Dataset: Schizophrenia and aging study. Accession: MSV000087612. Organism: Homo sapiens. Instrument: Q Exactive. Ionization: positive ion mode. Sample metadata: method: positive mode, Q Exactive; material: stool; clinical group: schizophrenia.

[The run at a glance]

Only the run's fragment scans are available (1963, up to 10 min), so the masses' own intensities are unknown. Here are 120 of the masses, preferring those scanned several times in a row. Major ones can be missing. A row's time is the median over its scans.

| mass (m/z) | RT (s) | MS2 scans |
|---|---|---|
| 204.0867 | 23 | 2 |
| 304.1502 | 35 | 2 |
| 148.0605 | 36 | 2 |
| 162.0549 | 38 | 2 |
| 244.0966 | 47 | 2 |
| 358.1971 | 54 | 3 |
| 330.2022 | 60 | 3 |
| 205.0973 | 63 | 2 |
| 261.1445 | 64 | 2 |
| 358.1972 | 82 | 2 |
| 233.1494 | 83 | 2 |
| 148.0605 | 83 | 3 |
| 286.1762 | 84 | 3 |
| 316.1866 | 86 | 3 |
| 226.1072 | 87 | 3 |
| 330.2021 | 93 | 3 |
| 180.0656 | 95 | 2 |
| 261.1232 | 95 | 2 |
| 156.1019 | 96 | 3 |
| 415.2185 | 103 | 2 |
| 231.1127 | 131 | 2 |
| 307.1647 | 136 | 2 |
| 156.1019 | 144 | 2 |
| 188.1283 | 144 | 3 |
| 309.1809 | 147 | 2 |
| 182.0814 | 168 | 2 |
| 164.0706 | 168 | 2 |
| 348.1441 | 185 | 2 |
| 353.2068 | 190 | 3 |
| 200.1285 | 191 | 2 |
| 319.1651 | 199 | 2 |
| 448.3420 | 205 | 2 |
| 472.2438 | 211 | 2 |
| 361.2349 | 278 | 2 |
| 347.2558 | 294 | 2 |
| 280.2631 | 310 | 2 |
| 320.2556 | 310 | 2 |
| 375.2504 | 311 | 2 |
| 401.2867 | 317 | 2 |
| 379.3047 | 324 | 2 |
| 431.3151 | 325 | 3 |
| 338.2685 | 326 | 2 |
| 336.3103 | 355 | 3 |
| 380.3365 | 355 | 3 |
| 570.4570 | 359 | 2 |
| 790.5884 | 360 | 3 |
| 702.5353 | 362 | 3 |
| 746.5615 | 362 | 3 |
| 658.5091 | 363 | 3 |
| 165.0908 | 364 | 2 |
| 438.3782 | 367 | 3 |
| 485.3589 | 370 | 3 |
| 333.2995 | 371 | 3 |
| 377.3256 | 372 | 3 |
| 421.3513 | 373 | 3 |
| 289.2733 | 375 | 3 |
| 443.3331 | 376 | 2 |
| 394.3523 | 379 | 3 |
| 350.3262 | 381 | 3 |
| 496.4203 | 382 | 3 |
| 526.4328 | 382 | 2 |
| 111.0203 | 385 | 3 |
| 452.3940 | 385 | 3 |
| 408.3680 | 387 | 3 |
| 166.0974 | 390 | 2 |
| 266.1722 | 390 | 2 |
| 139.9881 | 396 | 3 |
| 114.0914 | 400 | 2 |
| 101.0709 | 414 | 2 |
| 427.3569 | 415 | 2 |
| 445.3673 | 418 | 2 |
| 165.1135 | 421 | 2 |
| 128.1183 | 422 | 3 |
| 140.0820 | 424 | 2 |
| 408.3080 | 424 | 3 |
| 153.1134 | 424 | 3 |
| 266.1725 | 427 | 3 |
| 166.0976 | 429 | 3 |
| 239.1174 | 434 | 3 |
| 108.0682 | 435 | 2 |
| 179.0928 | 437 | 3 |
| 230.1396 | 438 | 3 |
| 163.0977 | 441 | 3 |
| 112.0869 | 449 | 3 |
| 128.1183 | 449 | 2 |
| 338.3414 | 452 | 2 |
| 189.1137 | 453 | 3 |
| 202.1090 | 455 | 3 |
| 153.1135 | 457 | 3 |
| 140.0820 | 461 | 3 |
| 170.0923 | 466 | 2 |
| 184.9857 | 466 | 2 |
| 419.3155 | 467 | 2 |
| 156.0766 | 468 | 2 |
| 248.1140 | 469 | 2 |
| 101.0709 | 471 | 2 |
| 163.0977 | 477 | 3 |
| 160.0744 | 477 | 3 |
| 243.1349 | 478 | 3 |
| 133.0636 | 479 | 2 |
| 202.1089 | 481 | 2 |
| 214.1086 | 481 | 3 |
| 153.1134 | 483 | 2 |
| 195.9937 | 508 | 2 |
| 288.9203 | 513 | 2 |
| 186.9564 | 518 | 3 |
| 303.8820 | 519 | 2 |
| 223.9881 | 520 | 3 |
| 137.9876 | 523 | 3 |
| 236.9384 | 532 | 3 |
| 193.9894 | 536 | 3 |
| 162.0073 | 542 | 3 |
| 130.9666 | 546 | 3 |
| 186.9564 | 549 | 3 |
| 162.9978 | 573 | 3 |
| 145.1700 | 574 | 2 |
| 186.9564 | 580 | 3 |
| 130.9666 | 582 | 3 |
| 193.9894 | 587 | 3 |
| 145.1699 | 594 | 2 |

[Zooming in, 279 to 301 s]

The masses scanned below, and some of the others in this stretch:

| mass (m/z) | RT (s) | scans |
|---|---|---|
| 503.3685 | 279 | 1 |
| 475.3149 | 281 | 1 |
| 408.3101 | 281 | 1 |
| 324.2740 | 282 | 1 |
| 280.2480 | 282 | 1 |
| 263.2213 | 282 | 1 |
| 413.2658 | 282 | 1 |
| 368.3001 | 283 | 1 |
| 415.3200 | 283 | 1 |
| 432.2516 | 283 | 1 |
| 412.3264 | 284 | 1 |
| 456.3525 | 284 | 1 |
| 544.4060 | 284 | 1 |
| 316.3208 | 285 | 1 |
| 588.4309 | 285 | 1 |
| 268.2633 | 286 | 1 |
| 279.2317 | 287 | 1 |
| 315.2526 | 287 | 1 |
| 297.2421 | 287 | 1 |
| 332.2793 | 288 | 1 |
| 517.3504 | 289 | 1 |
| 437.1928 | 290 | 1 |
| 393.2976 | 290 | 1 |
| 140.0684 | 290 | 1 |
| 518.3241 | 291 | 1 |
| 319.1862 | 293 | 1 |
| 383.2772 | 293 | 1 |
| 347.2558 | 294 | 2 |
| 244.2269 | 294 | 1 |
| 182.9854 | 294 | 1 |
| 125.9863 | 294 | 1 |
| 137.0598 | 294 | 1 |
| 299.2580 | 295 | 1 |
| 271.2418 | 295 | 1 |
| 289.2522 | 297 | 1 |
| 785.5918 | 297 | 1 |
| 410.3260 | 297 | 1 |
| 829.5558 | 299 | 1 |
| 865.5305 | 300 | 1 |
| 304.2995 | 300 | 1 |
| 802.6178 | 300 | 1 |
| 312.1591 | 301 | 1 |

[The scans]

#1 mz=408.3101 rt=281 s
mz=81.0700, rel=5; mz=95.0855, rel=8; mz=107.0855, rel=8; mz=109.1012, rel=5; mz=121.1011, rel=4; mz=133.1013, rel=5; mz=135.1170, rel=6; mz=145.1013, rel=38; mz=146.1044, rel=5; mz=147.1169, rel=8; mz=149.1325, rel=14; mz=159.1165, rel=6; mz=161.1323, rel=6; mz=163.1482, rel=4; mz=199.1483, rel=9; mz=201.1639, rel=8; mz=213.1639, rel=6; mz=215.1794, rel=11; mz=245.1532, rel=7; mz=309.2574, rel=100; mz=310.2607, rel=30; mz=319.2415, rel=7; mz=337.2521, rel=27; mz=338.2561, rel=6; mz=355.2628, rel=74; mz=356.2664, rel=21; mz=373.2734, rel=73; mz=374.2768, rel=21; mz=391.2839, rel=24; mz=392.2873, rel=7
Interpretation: Level 3: C24H38O4 | [M+NH4]+ | 12-Ketolithocholic acid or isomer | CC(CCC(=O)O)C1CCC2C3CCC4CC(O)CCC4(C)C3CC(=O)C12C.
Assigned peaks: 81.0700: C6H9+; 95.0855: C7H11+; 107.0855: C8H11+; 109.1012: C8H13+; 121.1011: C9H13+; 133.1013: C10H13+; 135.1170: C10H15+; 145.1013: C11H13+; 147.1169: C11H15+; 149.1325: C11H17+; 159.1165: C12H15+; 161.1323: C12H17+; 163.1482: C12H19+; 199.1483: C15H19+; 201.1639: C15H21+; 213.1639: C16H21+; 215.1794: C16H23+ (C8H19NO4 lost); 309.2574: C23H33+; 337.2521: C24H33O+; 355.2628: C24H35O2+ (2 H2O + NH3 lost); 373.2734: C24H37O3+ (H2O + NH3 lost); 391.2839: C24H39O4+ (NH3 lost)

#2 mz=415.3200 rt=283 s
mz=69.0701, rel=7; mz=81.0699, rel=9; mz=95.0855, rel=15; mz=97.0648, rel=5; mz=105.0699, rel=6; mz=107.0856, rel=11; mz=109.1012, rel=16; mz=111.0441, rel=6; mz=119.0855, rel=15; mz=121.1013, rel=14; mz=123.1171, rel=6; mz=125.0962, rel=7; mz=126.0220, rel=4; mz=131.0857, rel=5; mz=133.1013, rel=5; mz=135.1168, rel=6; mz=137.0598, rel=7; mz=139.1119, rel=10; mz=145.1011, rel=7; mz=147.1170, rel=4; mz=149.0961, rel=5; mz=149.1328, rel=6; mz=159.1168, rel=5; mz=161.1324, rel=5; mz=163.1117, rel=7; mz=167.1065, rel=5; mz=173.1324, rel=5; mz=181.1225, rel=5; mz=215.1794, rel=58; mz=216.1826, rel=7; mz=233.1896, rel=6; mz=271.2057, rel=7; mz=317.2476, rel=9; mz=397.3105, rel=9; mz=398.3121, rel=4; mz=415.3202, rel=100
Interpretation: The ion is C27H43O3+.
Assigned peaks: 69.0701: C5H9+; 81.0699: C6H9+; 95.0855: C7H11+; 97.0648: C6H9O+; 105.0699: C8H9+; 107.0856: C8H11+; 109.1012: C8H13+; 111.0441: C6H7O2+; 119.0855: C9H11+; 121.1013: C9H13+; 123.1171: C9H15+; 125.0962: C8H13O+; 131.0857: C10H11+; 133.1013: C10H13+; 135.1168: C10H15+; 137.0598: C8H9O2+; 139.1119: C9H15O+; 145.1011: C11H13+; 147.1170: C11H15+; 149.0961: C10H13O+; 149.1328: C11H17+; 159.1168: C12H15+; 161.1324: C12H17+; 163.1117: C11H15O+; 167.1065: C10H15O2+; 173.1324: C13H17+; 181.1225: C11H17O2+; 215.1794: C16H23+; 233.1896: C16H25O+ (C11H18O2 lost); 271.2057: C19H27O+ (C8H16O2 lost); 317.2476: C21H33O2+ (C6H10O lost); 397.3105: C27H41O2+ (H2O lost); 415.3202: C27H43O3+ (precursor)

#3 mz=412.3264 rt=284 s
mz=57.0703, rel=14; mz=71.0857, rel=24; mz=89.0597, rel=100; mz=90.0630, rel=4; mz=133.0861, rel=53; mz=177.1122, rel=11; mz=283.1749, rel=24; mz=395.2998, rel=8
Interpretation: Ion C20H46NO7+, likely [M+NH4]+ of C20H42O7; structure open. Class: Organooxygen compounds.
Assigned peaks: 57.0703: C4H9+; 71.0857: C5H11+; 89.0597: C4H9O2+; 133.0861: C6H13O3+; 177.1122: C8H17O4+; 283.1749: C12H27O7+ (C8H19N lost); 395.2998: C20H43O7+ (NH3 lost)
Possible structures for C20H42O7 [M+NH4]+ (probability): CCCCCCCCOCCOCCOCCOCCOCCOCCO 0.47; CCCCC(CC)COCCOCCOCCOCCOCCOCCO 0.04; none of these 0.49

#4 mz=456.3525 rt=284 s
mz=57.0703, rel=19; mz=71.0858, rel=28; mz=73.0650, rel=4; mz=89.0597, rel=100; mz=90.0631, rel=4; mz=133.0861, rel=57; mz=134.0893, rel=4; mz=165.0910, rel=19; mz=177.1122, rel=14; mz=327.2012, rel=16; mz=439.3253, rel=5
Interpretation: Ion C22H50NO8+, likely [M+NH4]+ of C22H46O8; structure open. Class: Organooxygen compounds.
Assigned peaks: 57.0703: C4H9+; 71.0858: C5H11+; 73.0650: C4H9O+; 89.0597: C4H9O2+; 133.0861: C6H13O3+; 165.0910: C10H13O2+; 177.1122: C8H17O4+; 327.2012: C14H31O8+ (C8H19N lost); 439.3253: C22H47O8+ (NH3 lost)
Possible structures for C22H46O8 [M+NH4]+ (probability): CCCCCCCCOCCOCCOCCOCCOCCOCCOCCO 0.47; CCCCC(CC)COCCOCCOCCOCCOCCOCCOCCO 0.09; none of these 0.44

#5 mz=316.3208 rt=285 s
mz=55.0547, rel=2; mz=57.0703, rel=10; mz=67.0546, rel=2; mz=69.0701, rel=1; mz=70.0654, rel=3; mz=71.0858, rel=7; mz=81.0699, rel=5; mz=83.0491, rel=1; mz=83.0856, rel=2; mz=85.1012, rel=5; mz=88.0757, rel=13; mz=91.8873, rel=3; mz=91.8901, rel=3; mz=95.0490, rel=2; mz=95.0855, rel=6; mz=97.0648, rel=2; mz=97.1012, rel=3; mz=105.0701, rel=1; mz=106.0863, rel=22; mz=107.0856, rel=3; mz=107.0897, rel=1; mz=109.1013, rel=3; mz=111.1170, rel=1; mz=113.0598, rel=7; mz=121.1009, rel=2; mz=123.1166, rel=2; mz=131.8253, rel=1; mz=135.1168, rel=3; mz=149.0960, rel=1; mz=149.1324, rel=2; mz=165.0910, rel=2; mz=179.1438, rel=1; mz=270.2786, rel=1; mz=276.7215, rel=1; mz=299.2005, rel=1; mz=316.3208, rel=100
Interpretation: The ion is C19H42NO2+.
Assigned peaks: 55.0547: C4H7+; 57.0703: C4H9+; 67.0546: C5H7+; 69.0701: C5H9+; 71.0858: C5H11+; 81.0699: C6H9+; 83.0491: C5H7O+; 83.0856: C6H11+; 85.1012: C6H13+; 95.0855: C7H11+; 97.0648: C6H9O+; 97.1012: C7H13+; 107.0856: C8H11+; 109.1013: C8H13+; 111.1170: C8H15+; 121.1009: C9H13+; 123.1166: C9H15+; 135.1168: C10H15+; 149.1324: C11H17+; 270.2786: C17H36NO+ (C2H6O lost); 316.3208: C19H42NO2+ (precursor)

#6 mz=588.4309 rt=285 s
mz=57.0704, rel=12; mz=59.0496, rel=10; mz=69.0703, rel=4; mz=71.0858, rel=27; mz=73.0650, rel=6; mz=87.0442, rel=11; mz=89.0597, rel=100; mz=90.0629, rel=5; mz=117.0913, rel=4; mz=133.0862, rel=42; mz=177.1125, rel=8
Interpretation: Ion C28H62NO11+, likely [M+NH4]+ of C28H58O11; structure open. Class: Organooxygen compounds.
Assigned peaks: 57.0704: C4H9+; 59.0496: C3H7O+; 69.0703: C5H9+; 71.0858: C5H11+; 73.0650: C4H9O+; 87.0442: C4H7O2+; 89.0597: C4H9O2+; 117.0913: C6H13O2+; 133.0862: C6H13O3+; 177.1125: C8H17O4+
Possible structures for C28H58O11 [M+NH4]+ (probability): CCCCCCCCOCCOCCOCCOCCOCCOCCOCCOCCOCCOCCO 0.50; CCCCC(CC)COCCOCCOCCOCCOCCOCCOCCOCCOCCOCCO 0.06; none of these 0.44

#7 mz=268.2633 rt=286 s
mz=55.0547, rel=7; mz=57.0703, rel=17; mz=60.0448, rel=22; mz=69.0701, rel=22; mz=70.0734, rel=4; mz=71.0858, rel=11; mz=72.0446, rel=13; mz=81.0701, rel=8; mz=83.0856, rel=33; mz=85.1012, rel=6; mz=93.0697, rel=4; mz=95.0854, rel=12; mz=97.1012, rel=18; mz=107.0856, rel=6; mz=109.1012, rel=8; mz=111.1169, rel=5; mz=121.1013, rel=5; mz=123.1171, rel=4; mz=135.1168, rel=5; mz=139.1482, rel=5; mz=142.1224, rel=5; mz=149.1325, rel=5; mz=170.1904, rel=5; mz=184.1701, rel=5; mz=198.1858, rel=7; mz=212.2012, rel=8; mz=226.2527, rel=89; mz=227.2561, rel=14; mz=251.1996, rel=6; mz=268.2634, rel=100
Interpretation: Ion C17H34NO+, likely [M+H]+ of C17H33NO; structure open.
Assigned peaks: 55.0547: C4H7+; 57.0703: C4H9+; 60.0448: C2H6NO+; 69.0701: C5H9+ (C12H25NO lost); 71.0858: C5H11+ (C12H23NO lost); 72.0446: C3H6NO+ (C14H28 lost); 81.0701: C6H9+ (C11H25NO lost); 83.0856: C6H11+ (C11H23NO lost); 85.1012: C6H13+ (C11H21NO lost); 93.0697: C7H9+; 95.0854: C7H11+ (C10H23NO lost); 97.1012: C7H13+ (C10H21NO lost); 107.0856: C8H11+; 109.1012: C8H13+ (C9H21NO lost); 111.1169: C8H15+ (C9H19NO lost); 121.1013: C9H13+; 123.1171: C9H15+ (C8H19NO lost); 135.1168: C10H15+; 139.1482: C10H19+ (C7H15NO lost); 142.1224: C8H16NO+ (C9H18 lost); 170.1904: C11H24N+ (C6H10O lost); 184.1701: C11H22NO+ (C6H12 lost); 198.1858: C12H24NO+ (C5H10 lost); 212.2012: C13H26NO+ (C4H8 lost); 226.2527: C15H32N+ (C2H2O lost); 268.2634: C17H34NO+ (precursor)
Possible structures for C17H33NO [M+H]+ (probability): N-[(E)-pentadec-2-enyl]acetamide, CCCCCCCCCCCCC=CCNC(C)=O 0.26; none of these 0.74

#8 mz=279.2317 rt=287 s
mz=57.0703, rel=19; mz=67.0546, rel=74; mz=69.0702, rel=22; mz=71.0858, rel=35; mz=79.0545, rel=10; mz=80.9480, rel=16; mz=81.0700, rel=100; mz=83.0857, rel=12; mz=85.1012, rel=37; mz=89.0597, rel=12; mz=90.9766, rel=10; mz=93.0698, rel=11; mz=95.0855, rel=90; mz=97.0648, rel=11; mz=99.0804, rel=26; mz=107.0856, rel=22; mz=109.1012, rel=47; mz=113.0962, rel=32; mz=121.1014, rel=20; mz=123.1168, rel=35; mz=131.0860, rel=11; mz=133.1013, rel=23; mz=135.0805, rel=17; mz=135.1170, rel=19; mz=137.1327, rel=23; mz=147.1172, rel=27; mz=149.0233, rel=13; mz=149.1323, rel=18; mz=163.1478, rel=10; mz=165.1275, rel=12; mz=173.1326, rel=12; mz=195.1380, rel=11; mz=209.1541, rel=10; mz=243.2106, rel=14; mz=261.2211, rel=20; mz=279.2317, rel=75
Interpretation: The ion is C18H31O2+. Class: Fatty Acyls. Possibly formed in the source.
Assigned peaks: 57.0703: C4H9+; 67.0546: C5H7+; 69.0702: C5H9+; 71.0858: C5H11+; 79.0545: C6H7+; 81.0700: C6H9+ (C12H22O2 lost); 83.0857: C6H11+ (C12H20O2 lost); 85.1012: C6H13+ (C12H18O2 lost); 93.0698: C7H9+ (C11H22O2 lost); 95.0855: C7H11+ (C11H20O2 lost); 97.0648: C6H9O+ (C12H22O lost); 99.0804: C6H11O+ (C12H20O lost); 107.0856: C8H11+ (C10H20O2 lost); 109.1012: C8H13+ (C10H18O2 lost); 113.0962: C7H13O+ (C11H18O lost); 121.1014: C9H13+ (C9H18O2 lost); 123.1168: C9H15+ (C9H16O2 lost); 131.0860: C10H11+; 133.1013: C10H13+ (C8H18O2 lost); 135.0805: C9H11O+ (C9H20O lost); 135.1170: C10H15+ (C8H16O2 lost); 137.1327: C10H17+ (C8H14O2 lost); 147.1172: C11H15+ (C7H16O2 lost); 149.1323: C11H17+ (C7H14O2 lost); 163.1478: C12H19+ (C6H12O2 lost); 165.1275: C11H17O+ (C7H14O lost); 195.1380: C12H19O2+ (C6H12 lost); 209.1541: C13H21O2+ (C5H10 lost); 243.2106: C18H27+ (2 H2O lost); 261.2211: C18H29O+ (H2O lost); 279.2317: C18H31O2+ (precursor)

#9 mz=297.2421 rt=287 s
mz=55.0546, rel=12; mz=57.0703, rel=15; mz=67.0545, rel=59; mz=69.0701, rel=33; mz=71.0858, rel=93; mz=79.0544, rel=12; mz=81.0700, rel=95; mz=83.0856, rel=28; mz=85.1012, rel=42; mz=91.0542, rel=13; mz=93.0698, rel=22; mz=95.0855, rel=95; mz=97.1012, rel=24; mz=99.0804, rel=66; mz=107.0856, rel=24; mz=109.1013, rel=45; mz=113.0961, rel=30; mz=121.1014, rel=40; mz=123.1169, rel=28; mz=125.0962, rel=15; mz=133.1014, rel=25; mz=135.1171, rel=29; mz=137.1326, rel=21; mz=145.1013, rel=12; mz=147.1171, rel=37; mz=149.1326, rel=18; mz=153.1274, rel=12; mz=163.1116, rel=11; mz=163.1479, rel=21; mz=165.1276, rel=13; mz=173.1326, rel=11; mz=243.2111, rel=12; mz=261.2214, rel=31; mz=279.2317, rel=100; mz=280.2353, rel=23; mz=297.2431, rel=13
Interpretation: The ion is C18H33O3+.
Assigned peaks: 55.0546: C4H7+; 57.0703: C4H9+; 67.0545: C5H7+; 69.0701: C5H9+; 71.0858: C5H11+; 79.0544: C6H7+; 81.0700: C6H9+; 83.0856: C6H11+; 85.1012: C6H13+; 91.0542: C7H7+; 93.0698: C7H9+; 95.0855: C7H11+; 97.1012: C7H13+; 99.0804: C6H11O+ (C12H22O2 lost); 107.0856: C8H11+ (C10H22O3 lost); 109.1013: C8H13+ (C10H20O3 lost); 113.0961: C7H13O+ (C11H20O2 lost); 121.1014: C9H13+ (C9H20O3 lost); 123.1169: C9H15+ (C9H18O3 lost); 125.0962: C8H13O+ (C10H20O2 lost); 133.1014: C10H13+; 135.1171: C10H15+ (C8H18O3 lost); 137.1326: C10H17+ (C8H16O3 lost); 145.1013: C11H13+; 147.1171: C11H15+; 149.1326: C11H17+ (C7H16O3 lost); 153.1274: C10H17O+ (C8H16O2 lost); 163.1116: C11H15O+; 163.1479: C12H19+ (C6H14O3 lost); 165.1276: C11H17O+ (C7H16O2 lost); 243.2111: C18H27+ (3 H2O lost); 261.2214: C18H29O+ (2 H2O lost); 279.2317: C18H31O2+ (H2O lost); 297.2431: C18H33O3+ (precursor)

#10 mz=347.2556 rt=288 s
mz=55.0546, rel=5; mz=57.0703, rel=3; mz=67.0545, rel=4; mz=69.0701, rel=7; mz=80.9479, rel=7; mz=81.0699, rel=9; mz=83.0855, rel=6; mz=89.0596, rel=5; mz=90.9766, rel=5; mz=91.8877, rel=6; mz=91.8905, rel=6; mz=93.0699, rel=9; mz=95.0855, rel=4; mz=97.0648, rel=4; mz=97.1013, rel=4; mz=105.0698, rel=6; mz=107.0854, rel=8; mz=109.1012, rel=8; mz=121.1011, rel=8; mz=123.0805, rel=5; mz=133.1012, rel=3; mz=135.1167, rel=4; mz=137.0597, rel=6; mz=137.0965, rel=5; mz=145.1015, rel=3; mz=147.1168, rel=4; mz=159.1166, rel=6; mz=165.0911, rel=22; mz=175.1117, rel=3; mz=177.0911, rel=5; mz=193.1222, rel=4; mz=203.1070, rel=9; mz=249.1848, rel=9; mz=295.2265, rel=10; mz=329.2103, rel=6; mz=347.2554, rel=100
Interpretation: By mass alone: 147.1168 C11H15+, 145.1015 C11H13+, 137.0965 C9H13O+, 135.1167 C10H15+, 133.1012 C10H13+, 123.0805 C8H11O+, 121.1011 C9H13+, 109.1012 C8H13+, 107.0854 C8H11+, 105.0698 C8H9+, 97.1013 C7H13+, 97.0648 C6H9O+, 95.0855 C7H11+, 93.0699 C7H9+, 89.0596 C4H9O2+, 83.0855 C6H11+, 81.0699 C6H9+, 69.0701 C5H9+, 67.0545 C5H7+, 57.0703 C4H9+, 55.0546 C4H7+.

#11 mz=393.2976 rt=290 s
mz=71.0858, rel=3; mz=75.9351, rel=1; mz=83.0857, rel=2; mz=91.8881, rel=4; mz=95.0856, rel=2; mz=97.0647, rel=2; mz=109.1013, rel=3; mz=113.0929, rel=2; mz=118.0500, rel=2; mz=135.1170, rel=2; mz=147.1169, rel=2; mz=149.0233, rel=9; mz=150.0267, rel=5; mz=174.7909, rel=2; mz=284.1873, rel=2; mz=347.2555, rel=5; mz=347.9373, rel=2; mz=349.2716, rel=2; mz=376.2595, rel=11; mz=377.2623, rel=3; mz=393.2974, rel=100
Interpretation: Ion formula probably C22H42NaO4+. Another ion of the same compound would help confirm this.

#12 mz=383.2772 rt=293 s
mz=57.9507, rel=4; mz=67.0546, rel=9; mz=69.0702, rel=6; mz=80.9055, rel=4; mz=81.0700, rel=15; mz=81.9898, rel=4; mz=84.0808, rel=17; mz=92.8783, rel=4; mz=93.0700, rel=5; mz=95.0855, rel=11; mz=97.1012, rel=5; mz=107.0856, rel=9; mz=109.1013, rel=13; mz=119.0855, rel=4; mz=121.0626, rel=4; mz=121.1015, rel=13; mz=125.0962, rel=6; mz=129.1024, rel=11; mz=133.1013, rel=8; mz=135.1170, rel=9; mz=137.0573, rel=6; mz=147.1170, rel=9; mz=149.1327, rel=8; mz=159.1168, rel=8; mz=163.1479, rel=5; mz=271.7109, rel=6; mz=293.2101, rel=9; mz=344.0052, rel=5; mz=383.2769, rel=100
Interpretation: By mass alone: 163.1479 C12H19+, 159.1168 C12H15+, 149.1327 C11H17+, 147.1170 C11H15+, 135.1170 C10H15+, 133.1013 C10H13+, 129.1024 C6H13N2O+, 125.0962 C8H13O+, 121.1015 C9H13+, 119.0855 C9H11+, 109.1013 C8H13+, 107.0856 C8H11+, 97.1012 C7H13+, 95.0855 C7H11+, 93.0700 C7H9+, 84.0808 C5H10N+, 81.0700 C6H9+, 69.0702 C5H9+, 67.0546 C5H7+.

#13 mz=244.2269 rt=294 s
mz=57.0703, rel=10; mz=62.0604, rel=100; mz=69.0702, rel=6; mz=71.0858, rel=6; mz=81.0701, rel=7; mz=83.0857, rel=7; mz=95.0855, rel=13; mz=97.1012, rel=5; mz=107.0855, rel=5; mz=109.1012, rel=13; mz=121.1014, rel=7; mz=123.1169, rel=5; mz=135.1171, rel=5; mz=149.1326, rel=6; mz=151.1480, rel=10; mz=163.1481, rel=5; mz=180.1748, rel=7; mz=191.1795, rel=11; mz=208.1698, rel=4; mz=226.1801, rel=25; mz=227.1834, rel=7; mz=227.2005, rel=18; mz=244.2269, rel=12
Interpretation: N-acylethanolamine; NAE 12:0; C14H29NO2; [M+H]+.
Assigned peaks: 57.0703: C4H9+ (C10H21NO2 lost); 62.0604: C2H8NO+ (C12H22O lost); 69.0702: C5H9+ (C9H21NO2 lost); 71.0858: C5H11+ (C9H19NO2 lost); 81.0701: C6H9+; 83.0857: C6H11+ (C8H19NO2 lost); 95.0855: C7H11+; 97.1012: C7H13+ (C7H17NO2 lost); 107.0855: C8H11+; 109.1012: C8H13+; 121.1014: C9H13+; 123.1169: C9H15+; 149.1326: C11H17+; 151.1480: C11H19+; 163.1481: C12H19+; 180.1748: C12H22N+; 191.1795: C14H23+ (2 H2O + NH3 lost); 227.2005: C14H27O2+ (NH3 lost); 244.2269: C14H30NO2+ (precursor)

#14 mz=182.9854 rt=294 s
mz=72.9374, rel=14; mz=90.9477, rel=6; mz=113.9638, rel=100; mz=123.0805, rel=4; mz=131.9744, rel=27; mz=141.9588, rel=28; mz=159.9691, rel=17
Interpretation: Likely inorganic or metal-containing ion.

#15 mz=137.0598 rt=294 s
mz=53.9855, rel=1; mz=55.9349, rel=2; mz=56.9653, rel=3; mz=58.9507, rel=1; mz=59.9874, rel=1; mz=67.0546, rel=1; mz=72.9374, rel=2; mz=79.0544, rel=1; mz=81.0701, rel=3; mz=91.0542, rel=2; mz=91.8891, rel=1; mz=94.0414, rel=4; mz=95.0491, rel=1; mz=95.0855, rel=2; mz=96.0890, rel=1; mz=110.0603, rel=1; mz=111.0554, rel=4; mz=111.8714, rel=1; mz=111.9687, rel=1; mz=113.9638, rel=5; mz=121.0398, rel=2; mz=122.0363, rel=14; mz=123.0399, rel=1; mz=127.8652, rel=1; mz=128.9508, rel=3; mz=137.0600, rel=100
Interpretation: The ion is C8H9O2+.
Assigned peaks: 67.0546: C5H7+ (C3H2O2 lost); 79.0544: C6H7+ (C2H2O2 lost); 81.0701: C6H9+ (C2O2 lost); 91.0542: C7H7+ (CH2O2 lost); 94.0414: C6H6O+•; 95.0491: C6H7O+ (C2H2O lost); 122.0363: C7H6O2+•; 137.0600: C8H9O2+ (precursor)

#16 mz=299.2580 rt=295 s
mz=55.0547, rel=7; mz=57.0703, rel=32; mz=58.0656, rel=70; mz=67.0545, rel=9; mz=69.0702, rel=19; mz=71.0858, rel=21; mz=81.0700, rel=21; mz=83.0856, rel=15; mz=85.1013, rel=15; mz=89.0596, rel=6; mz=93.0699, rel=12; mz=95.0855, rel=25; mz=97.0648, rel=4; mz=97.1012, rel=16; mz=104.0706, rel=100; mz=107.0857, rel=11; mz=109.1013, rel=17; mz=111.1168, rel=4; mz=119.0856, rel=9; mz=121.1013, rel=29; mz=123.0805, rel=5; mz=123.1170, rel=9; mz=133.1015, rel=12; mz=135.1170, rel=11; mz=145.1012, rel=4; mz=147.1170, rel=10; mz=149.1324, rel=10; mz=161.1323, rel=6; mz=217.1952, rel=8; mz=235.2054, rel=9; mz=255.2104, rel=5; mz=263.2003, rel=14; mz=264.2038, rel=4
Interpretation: The ion is C18H35O3+.
Assigned peaks: 55.0547: C4H7+; 57.0703: C4H9+; 67.0545: C5H7+; 69.0702: C5H9+; 71.0858: C5H11+; 81.0700: C6H9+; 83.0856: C6H11+; 85.1013: C6H13+; 93.0699: C7H9+; 95.0855: C7H11+; 97.0648: C6H9O+; 97.1012: C7H13+; 107.0857: C8H11+; 109.1013: C8H13+ (C10H22O3 lost); 111.1168: C8H15+ (C10H20O3 lost); 119.0856: C9H11+; 121.1013: C9H13+; 123.0805: C8H11O+; 123.1170: C9H15+ (C9H20O3 lost); 133.1015: C10H13+; 135.1170: C10H15+; 145.1012: C11H13+; 147.1170: C11H15+; 149.1324: C11H17+; 161.1323: C12H17+; 217.1952: C16H25+; 235.2054: C16H27O+
Possible structures for C18H34O3 [M+H]+ (probability): 10-Oxooctadecanoic acid, CCCCCCCCC(=O)CCCCCCCCC(=O)O 0.06; FA 18:1+1O, CCCCCCCCC1OC1CCCCCCCC(=O)O 0.04; none of these 0.90

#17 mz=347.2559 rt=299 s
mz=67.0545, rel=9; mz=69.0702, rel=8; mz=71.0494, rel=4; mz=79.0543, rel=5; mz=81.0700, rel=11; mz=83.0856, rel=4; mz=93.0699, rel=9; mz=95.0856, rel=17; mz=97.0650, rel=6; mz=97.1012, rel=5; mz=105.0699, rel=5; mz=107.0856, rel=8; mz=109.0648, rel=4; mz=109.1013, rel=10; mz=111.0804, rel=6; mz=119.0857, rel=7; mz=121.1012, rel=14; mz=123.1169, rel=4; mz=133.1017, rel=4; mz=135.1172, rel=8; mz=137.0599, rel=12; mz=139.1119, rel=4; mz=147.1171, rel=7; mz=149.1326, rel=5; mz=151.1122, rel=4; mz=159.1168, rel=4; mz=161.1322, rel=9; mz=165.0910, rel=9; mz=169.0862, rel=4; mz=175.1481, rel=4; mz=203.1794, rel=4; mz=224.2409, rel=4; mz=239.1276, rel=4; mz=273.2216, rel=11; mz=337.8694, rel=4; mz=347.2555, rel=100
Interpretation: Ranked ion formulas (unconfirmed): C20H36NaO3+ 0.10. By mass alone: 169.0862 C9H13O3+, 161.1322 C12H17+, 151.1122 C10H15O+, 149.1326 C11H17+, 147.1171 C11H15+, 139.1119 C9H15O+, 137.0599 C8H9O2+, 135.1172 C10H15+, 133.1017 C10H13+, 123.1169 C9H15+, 121.1012 C9H13+, 119.0857 C9H11+, 111.0804 C7H11O+, 109.1013 C8H13+, 109.0648 C7H9O+, 107.0856 C8H11+, 105.0699 C8H9+, 97.1012 C7H13+, 97.0650 C6H9O+, 95.0856 C7H11+, 93.0699 C7H9+, 83.0856 C6H11+, 81.0700 C6H9+, 79.0543 C6H7+, 71.0494 C4H7O+, 69.0702 C5H9+, 67.0545 C5H7+.

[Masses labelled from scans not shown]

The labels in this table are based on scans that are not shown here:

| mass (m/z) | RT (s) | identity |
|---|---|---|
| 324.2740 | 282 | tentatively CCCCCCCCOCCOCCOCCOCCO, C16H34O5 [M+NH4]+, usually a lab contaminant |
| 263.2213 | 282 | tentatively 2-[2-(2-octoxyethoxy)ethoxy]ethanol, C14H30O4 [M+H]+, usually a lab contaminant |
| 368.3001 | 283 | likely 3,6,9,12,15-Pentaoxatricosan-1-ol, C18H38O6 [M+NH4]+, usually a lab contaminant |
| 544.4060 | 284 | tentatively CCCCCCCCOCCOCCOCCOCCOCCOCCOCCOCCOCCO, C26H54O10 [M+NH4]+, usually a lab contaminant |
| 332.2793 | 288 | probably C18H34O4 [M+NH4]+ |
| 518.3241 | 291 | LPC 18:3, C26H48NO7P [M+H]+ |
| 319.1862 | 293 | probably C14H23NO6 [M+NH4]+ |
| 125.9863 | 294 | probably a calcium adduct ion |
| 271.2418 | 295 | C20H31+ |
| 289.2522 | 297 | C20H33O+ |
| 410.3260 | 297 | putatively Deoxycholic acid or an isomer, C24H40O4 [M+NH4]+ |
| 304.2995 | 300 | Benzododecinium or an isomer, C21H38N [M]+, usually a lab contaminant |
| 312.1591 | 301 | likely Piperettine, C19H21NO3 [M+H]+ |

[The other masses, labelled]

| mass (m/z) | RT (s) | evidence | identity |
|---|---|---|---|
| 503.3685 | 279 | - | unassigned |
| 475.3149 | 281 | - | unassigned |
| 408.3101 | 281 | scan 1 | tentatively 12-Ketolithocholic acid or an isomer, C24H38O4 [M+NH4]+ |
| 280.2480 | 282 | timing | probably [M+NH4]+ of the molecule that gives 263.2213 (tentatively 2-[2-(2-octoxyethoxy)ethoxy]ethanol), usually a lab contaminant |
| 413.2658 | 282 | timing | probably [M+Na]+ of the molecule that gives 408.3101 (tentatively 12-Ketolithocholic acid or an isomer) |
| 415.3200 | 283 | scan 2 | C27H43O3+ |
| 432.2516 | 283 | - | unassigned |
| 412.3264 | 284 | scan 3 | probably C20H42O7 [M+NH4]+, in a PEG-type series, so probably a contaminant |
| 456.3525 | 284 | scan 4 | probably C22H46O8 [M+NH4]+, in a PEG-type series, so probably a contaminant |
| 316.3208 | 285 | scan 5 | C19H42NO2+ |
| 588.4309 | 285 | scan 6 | probably C28H58O11 [M+NH4]+, in a PEG-type series, so probably a contaminant |
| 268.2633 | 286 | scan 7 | probably C17H33NO [M+H]+ |
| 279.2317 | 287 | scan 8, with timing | probably [M+H-2H2O]+ of the molecule that gives 332.2793 (C18H34O4) |
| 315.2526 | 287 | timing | probably [M+H]+ of the molecule that gives 332.2793 (C18H34O4) |
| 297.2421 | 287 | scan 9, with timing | probably [M+H-H2O]+ of the molecule that gives 332.2793 (C18H34O4) |
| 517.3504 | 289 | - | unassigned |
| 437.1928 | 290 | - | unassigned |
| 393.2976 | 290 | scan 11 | tentatively C22H42NaO4+ |
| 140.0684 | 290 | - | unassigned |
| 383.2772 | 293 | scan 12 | unassigned |
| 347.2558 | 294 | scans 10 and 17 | unassigned |
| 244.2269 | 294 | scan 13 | NAE 12:0, C14H29NO2 [M+H]+ |
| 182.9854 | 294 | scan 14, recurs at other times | probably an inorganic or metal-containing ion (perhaps background, or a peak's tail) |
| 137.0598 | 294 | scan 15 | C8H9O2+ |
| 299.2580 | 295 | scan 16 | C18H35O3+ |
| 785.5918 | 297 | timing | probably [2M+H]+ of the molecule that gives 410.3260 (putatively Deoxycholic acid or an isomer) |
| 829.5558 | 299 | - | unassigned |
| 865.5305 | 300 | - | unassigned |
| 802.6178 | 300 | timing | probably [2M+NH4]+ of the molecule that gives 410.3260 (putatively Deoxycholic acid or an isomer) |

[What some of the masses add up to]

- At 281 s, 2 masses probably come from one molecule, tentatively 12-Ketolithocholic acid or an isomer (C24H38O4): 408.3101 [M+NH4]+ and 413.2658 [M+Na]+.
- At 282 s, 2 masses probably come from one molecule, tentatively 2-[2-(2-octoxyethoxy)ethoxy]ethanol (C14H30O4), usually a lab contaminant: 263.2213 [M+H]+ and 280.2480 [M+NH4]+.
- At 288 s, 4 masses probably come from one molecule, C18H34O4: 332.2793 [M+NH4]+, 315.2526 [M+H]+, 297.2421 [M+H-H2O]+ and 279.2317 [M+H-2H2O]+.
- At 297 s, 3 masses probably come from one molecule, putatively Deoxycholic acid or an isomer (C24H40O4): 410.3260 [M+NH4]+, 785.5918 [2M+H]+ and 802.6178 [2M+NH4]+.